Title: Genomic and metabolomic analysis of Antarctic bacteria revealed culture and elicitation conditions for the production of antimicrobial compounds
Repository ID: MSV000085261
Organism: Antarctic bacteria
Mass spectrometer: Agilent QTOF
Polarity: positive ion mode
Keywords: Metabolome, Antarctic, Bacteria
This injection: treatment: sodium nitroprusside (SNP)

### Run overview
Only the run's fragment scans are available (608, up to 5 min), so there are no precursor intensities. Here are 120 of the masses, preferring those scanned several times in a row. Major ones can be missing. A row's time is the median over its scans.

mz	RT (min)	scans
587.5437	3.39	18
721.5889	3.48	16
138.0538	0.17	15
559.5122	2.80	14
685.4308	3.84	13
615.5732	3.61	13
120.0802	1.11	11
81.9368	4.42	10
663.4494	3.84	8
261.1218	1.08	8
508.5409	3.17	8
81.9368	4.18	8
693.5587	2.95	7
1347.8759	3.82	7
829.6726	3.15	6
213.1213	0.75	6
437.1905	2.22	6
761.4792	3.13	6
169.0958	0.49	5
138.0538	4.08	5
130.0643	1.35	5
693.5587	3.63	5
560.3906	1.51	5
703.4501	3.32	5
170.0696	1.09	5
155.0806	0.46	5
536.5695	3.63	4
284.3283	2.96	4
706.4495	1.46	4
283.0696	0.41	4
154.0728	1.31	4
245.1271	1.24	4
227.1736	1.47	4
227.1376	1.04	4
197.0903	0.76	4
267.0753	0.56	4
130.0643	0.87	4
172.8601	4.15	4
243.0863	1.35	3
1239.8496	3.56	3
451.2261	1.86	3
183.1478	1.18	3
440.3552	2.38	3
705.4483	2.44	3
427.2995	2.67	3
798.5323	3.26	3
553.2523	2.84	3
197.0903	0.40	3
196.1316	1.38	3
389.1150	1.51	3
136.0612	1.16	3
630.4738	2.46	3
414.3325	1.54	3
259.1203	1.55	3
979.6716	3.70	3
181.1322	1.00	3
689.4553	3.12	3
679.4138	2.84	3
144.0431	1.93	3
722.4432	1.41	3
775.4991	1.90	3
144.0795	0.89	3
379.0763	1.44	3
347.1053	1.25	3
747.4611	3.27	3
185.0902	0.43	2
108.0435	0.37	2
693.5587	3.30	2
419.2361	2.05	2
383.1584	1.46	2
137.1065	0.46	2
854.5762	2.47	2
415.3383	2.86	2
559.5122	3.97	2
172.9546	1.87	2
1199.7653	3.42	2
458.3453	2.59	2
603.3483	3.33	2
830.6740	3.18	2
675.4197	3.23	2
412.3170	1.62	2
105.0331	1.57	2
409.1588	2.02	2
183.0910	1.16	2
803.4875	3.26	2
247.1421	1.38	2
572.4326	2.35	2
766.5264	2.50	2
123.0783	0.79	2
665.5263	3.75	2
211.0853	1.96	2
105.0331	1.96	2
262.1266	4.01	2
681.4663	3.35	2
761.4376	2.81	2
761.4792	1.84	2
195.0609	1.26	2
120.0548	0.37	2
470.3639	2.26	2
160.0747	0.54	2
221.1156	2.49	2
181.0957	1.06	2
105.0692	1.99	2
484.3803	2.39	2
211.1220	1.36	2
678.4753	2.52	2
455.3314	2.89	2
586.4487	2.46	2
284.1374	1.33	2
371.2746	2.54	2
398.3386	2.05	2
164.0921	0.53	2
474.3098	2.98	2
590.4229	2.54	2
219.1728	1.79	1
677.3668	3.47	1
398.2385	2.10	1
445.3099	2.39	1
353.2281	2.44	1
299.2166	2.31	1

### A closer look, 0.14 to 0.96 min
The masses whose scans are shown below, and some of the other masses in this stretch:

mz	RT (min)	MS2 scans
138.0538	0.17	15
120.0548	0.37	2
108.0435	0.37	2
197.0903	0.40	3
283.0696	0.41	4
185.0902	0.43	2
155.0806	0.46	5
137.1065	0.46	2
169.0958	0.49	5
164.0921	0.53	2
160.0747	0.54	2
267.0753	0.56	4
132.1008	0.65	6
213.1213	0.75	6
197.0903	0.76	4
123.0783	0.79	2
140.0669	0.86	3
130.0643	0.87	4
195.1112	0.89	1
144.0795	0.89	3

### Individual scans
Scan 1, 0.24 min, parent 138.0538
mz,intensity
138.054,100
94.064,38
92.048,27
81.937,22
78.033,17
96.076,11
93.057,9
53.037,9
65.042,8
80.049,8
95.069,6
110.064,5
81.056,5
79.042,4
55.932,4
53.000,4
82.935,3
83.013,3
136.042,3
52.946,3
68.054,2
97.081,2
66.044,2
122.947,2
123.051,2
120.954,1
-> Composition C7H8NO2+; not identified further. Estimated probability 1.00. Class: Pyridines and derivatives.
Peaks: 138.054 C7H8NO2+ precursor | 94.064 C6H8N+ loss of CO2 | 92.048 C6H6N+ loss of CH2O2 | 83.013 C4H3O2+ loss of C3H5N | 80.049 C5H6N+ loss of C2H2O2 | 78.033 C5H4N+ loss of C2H4O2 | 53.037 C4H5+ loss of C3H3NO2

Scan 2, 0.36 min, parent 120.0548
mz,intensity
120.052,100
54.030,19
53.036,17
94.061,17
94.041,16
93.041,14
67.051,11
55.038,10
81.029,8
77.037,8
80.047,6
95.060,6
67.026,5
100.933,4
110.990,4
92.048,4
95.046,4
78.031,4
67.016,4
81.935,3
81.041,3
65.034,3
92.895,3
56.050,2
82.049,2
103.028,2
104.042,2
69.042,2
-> Neutral losses: NH3 to 103.028. Fragments with one fitting formula: 56.050 C3H6N+. Formula: undetermined. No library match.

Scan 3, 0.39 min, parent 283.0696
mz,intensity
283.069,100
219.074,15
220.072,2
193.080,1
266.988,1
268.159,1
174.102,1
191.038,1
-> Formula only (level 4): C12H14ClF3O2, [M+H]+.

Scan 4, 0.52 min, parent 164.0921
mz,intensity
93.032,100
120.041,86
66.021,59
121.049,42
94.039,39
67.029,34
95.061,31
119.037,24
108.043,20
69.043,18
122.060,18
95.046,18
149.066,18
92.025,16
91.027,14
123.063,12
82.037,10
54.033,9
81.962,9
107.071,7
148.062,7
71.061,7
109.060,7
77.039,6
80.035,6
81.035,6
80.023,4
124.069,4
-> Tentative: 6-dimethylaminopurine (C7H9N5, [M+H]+), CN(C)c1ncnc2[nH]cnc12, or a close isomer.
Peaks: 148.062 C6H6N5+ loss of CH4 | 121.049 C5H5N4+ loss of C2H5N | 95.061 C5H7N2+ loss of C2H3N3 | 94.039 C4H4N3+ loss of C3H6N2 | 92.025 C4H2N3+ loss of C3H8N2 | 71.061 C3H7N2+ loss of C4H3N3 | 69.043 C3H5N2+ loss of C4H5N3 | 67.029 C3H3N2+ loss of C4H7N3

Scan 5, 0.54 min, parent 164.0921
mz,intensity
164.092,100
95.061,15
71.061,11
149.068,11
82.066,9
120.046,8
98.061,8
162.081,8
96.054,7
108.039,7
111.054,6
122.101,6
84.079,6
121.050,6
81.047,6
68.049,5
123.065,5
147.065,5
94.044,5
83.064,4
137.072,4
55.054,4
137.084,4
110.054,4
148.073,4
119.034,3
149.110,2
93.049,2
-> Composition C7H10N5+; not identified further. Estimated probability 0.99.
Peaks: 164.092 C7H10N5+ precursor | 147.065 C7H7N4+ loss of NH3 | 123.065 C5H7N4+ loss of C2H3N | 121.050 C5H5N4+ loss of C2H5N | 119.034 C5H3N4+ loss of C2H7N | 96.054 C4H6N3+ loss of C3H4N2 | 95.061 C5H7N2+ loss of C2H3N3 | 82.066 C5H8N+ loss of C2H2N4 | 71.061 C3H7N2+ loss of C4H3N3 | 68.049 C4H6N+ loss of C3H4N4 | 55.054 C4H7+

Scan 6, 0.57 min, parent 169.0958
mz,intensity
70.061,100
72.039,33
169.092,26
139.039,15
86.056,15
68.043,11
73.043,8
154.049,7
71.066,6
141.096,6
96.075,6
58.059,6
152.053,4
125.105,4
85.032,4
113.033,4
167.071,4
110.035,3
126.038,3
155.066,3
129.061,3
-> Likely formula C8H12N2O2 ([M+H]+, ion C8H13N2O2+). Some main peaks are unassigned, so the spectrum may be mixed.

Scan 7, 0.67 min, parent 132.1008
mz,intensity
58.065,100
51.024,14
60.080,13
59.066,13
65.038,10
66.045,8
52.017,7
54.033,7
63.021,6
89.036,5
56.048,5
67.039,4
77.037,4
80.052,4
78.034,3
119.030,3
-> Composition C6H14NO2+; not identified further. Estimated probability 1.00.
Structure candidates, most likely first: Alanine betaine, CC(C(=O)[O-])[N+](C)(C)C as [M+H]+ (0.27) | (2-methoxy-2-oxoethyl)-trimethylazanium, COC(=O)C[N+](C)(C)C as [M]+ (0.07) | Beta-alanine betaine, C[N+](C)(C)CCC(=O)[O-] as [M+H]+ (0.04) | (3-hydroxy-2-oxopropyl)-trimethylazanium, C[N+](C)(C)CC(=O)CO as [M]+ (0.04) | other (0.58)
Peaks: 65.038 C5H5+ | 60.080 C3H10N+ loss of C3H4O2 | 58.065 C3H8N+ loss of C3H6O2 | 56.048 C3H6N+ loss of C3H8O2 | 54.033 C3H4N+ | 52.017 C3H2N+ | 51.024 C4H3+

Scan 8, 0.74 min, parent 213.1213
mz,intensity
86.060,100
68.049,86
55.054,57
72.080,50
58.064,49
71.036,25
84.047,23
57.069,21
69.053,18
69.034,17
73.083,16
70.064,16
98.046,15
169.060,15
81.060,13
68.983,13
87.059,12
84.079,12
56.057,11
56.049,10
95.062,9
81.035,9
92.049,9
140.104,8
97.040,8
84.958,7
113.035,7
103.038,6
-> Likely formula C10H16N2O3 ([M+H]+, ion C10H17N2O3+). Estimated probability 0.94. Class: Carboxylic acids and derivatives.
Structure candidates for C10H16N2O3 [M+H]+, most likely first: CC(C)C1NC(=O)C2CC(O)CN2C1=O (0.49) | CC(C)C1NC(=O)C2C(O)CCN2C1=O (0.10) | other (0.41)
Peaks: 169.060 C7H9N2O3+ loss of C3H8 | 113.035 C4H5N2O2+ | 103.038 C4H7O3+ | 97.040 C4H5N2O+ | 92.049 C6H6N+ | 86.060 C4H8NO+ | 81.035 C5H5O+ | 72.080 C4H10N+ | 70.064 C4H8N+ | 69.034 C4H5O+ | 68.049 C4H6N+ | 58.064 C3H8N+ | 57.069 C4H9+ | 56.049 C3H6N+ | 55.054 C4H7+

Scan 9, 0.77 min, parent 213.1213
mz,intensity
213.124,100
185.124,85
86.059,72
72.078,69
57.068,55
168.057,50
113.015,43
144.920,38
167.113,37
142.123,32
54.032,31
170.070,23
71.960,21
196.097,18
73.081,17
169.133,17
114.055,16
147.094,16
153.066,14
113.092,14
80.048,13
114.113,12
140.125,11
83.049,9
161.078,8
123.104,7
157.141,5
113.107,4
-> Composition C10H17N2O3+; not identified further. A better scan would help confirm this.

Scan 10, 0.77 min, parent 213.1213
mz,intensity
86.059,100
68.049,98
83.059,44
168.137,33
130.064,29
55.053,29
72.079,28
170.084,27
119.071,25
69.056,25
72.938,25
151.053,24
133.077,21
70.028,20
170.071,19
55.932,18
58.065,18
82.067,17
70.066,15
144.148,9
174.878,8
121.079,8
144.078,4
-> Likely formula C10H16N2O3 ([M+H]+, ion C10H17N2O3+). Estimated probability 0.92. Class: Carboxylic acids and derivatives. A better scan would help confirm this.
Structure candidates for C10H16N2O3 [M+H]+, most likely first: CC(C)C1NC(=O)C2CC(O)CN2C1=O (0.44) | CC(C)C1NC(=O)C2C(O)CCN2C1=O (0.09) | other (0.47)
Peaks: 130.064 C9H8N+ | 119.071 C5H11O3+ loss of C5H6N2 | 86.059 C4H8NO+ | 83.059 C4H7N2+ | 72.079 C4H10N+ | 70.066 C4H8N+ | 70.028 C3H4NO+ | 68.049 C4H6N+ | 58.065 C3H8N+ | 55.053 C4H7+

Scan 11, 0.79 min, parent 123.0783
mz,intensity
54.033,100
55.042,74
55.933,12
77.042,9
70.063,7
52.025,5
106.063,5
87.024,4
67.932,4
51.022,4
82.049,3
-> Fragments with one fitting formula: 54.033 C3H4N+. Formula: undetermined. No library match.

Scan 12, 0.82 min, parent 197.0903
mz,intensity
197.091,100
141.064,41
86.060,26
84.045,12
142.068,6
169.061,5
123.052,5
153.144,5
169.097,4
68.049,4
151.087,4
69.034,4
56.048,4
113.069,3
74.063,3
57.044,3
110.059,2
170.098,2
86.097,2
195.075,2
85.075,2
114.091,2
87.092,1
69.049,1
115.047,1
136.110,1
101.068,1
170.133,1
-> Composition C9H13N2O3+; not identified further. Estimated probability 0.99.
Structure candidates, most likely first: CC=C1NC(=O)C2CC(O)CN2C1=O as [M+H]+ (in silico) (0.11) | O=C1NC(CCO)C(=O)N2CC(O)CC12 as [M+H-H2O]+ (0.05) | other (0.84)
Peaks: 197.091 C9H13N2O3+ precursor | 169.097 C8H13N2O2+ loss of CO | 169.061 C7H9N2O3+ loss of C2H4 | 151.087 C8H11N2O+ loss of CH2O2 | 141.064 C6H9N2O2+ loss of C3H4O | 113.069 C5H9N2O+ loss of C4H4O2 | 110.059 C6H8NO+ loss of C3H5NO2 | 86.060 C4H8NO+ | 85.075 C4H9N2+ | 84.045 C4H6NO+ | 69.034 C4H5O+ | 68.049 C4H6N+ | 57.044 C2H5N2+ | 56.048 C3H6N+

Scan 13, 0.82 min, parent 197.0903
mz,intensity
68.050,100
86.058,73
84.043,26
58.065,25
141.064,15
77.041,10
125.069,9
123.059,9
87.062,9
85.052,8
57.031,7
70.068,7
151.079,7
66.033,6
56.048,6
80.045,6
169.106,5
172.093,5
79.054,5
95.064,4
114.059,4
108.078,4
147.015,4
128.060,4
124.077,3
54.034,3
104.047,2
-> Likely formula C9H12N2O3 ([M+H]+, ion C9H13N2O3+). Estimated probability 0.87.
Structure candidates for C9H12N2O3 [M+H]+, most likely first: C=CCN1C(=O)N2CCCC2(O)C1=O (0.04) | C=CCN1C(=O)C2CC(O)CN2C1=O (in silico) (0.03) | C=CC1NC(=O)C2CC(O)CN2C1=O (in silico) (0.03) | O=C1C2CC(O)CN2C(=O)N1C1CC1 (in silico) (0.03) | other (0.87)
Peaks: 141.064 C6H9N2O2+ loss of C3H4O | 125.069 C6H9N2O+ loss of C3H4O2 | 86.058 C4H8NO+ | 84.043 C4H6NO+ | 79.054 C6H7+ | 68.050 C4H6N+ | 66.033 C4H4N+ | 58.065 C3H8N+ | 56.048 C3H6N+

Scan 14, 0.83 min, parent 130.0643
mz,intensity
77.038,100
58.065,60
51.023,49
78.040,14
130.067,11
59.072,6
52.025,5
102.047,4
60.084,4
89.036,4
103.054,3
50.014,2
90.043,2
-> Composition C9H8N+; not identified further. Estimated probability 1.00.
Peaks: 77.038 C6H5+ loss of C3H3N | 51.023 C4H3+ loss of C5H5N

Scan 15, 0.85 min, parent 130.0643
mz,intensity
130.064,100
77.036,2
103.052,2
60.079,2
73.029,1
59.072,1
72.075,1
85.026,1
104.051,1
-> Composition C9H8N+; not identified further. A better scan would help confirm this.

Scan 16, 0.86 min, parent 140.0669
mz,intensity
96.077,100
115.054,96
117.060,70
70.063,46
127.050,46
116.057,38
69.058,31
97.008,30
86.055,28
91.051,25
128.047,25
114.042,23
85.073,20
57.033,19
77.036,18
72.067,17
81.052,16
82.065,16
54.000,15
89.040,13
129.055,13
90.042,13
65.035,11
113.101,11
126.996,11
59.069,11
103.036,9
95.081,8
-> Best ion formula, uncertain: C5H11NNaO2+. A better scan would help confirm this. Some main peaks are unassigned, so the spectrum may be mixed.

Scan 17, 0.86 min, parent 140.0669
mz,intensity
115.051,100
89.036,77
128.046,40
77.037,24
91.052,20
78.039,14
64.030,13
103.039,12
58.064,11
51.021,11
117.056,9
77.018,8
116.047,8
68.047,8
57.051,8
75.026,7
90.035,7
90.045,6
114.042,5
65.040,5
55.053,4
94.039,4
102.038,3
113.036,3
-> Best ion formula, uncertain: C5H11NNaO2+. This ion alone may not settle the call.

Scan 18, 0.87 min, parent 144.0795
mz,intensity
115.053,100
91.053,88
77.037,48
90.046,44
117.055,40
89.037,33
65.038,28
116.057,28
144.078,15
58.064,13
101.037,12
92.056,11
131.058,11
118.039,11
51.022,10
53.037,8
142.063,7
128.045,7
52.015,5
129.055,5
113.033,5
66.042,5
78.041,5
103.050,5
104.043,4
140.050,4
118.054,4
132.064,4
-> Composition C10H10N+; not identified further. A better scan would help confirm this. Estimated probability 0.98.
Peaks: 115.053 C9H7+ loss of CH3N | 101.037 C8H5+ loss of C2H5N | 91.053 C7H7+ loss of C3H3N | 89.037 C7H5+ loss of C3H5N | 77.037 C6H5+ loss of C4H5N | 65.038 C5H5+ loss of C5H5N | 51.022 C4H3+ loss of C6H7N

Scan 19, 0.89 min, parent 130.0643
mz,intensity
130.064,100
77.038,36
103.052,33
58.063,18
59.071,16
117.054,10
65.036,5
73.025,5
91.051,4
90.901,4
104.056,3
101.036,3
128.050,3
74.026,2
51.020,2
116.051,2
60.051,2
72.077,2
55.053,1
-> Composition C9H8N+; not identified further. A better scan would help confirm this.

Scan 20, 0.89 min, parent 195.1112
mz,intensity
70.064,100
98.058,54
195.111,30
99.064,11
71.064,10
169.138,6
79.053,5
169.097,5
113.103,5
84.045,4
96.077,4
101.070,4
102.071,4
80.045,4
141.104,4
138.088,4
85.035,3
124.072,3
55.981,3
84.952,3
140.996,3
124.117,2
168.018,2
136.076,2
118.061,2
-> Composition C10H15N2O2+; not identified further. A better scan would help confirm this. Estimated probability 0.98.
Peaks: 195.111 C10H15N2O2+ precursor | 169.097 C8H13N2O2+ loss of C2H2 | 101.070 C4H9N2O+ loss of C6H6O | 98.058 C5H8NO+ loss of C5H7NO | 84.045 C4H6NO+ | 79.053 C6H7+ | 70.064 C4H8N+

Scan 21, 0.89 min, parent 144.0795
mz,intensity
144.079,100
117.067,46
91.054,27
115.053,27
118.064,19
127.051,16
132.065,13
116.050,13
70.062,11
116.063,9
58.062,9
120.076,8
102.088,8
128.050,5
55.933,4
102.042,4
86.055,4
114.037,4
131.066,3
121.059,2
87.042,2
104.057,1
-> Composition C10H10N+; not identified further.

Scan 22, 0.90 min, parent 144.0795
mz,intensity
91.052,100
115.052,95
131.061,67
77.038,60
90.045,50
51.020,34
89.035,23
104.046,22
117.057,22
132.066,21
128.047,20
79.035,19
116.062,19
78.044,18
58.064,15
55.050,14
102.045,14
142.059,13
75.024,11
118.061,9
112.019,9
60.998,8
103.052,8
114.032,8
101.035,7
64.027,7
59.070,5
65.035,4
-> Composition C10H10N+; not identified further. A better scan would help confirm this. Some main peaks are unassigned, so the spectrum may be mixed.

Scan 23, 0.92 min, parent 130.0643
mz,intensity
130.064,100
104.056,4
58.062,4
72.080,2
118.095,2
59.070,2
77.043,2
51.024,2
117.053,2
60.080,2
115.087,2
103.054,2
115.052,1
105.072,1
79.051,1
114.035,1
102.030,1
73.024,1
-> Composition C9H8N+; not identified further. A better scan would help confirm this.

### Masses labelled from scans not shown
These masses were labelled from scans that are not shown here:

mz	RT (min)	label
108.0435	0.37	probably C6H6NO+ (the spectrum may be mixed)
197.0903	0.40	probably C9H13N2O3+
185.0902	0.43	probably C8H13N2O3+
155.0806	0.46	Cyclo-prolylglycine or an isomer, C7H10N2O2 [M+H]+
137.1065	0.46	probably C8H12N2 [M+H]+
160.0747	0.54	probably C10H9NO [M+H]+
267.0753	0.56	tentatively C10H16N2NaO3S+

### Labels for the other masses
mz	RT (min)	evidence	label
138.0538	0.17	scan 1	C7H8NO2+
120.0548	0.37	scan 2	unlabelled
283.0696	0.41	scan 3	probably C12H14ClF3O2 [M+H]+
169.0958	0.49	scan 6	probably C8H12N2O2 [M+H]+ (the spectrum may be mixed)
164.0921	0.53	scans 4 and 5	tentatively 6-dimethylaminopurine or an isomer, C7H9N5 [M+H]+
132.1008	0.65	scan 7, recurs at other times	C6H14NO2+ (perhaps background, or a peak's tail)
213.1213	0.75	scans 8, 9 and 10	probably C10H16N2O3 [M+H]+
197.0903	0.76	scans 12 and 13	probably C9H12N2O3 [M+H]+
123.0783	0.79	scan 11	unlabelled
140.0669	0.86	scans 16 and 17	tentatively C5H11NNaO2+ (the spectrum may be mixed)
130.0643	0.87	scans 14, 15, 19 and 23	C9H8N+
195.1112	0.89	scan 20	probably C10H15N2O2+
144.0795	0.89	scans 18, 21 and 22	probably C10H10N+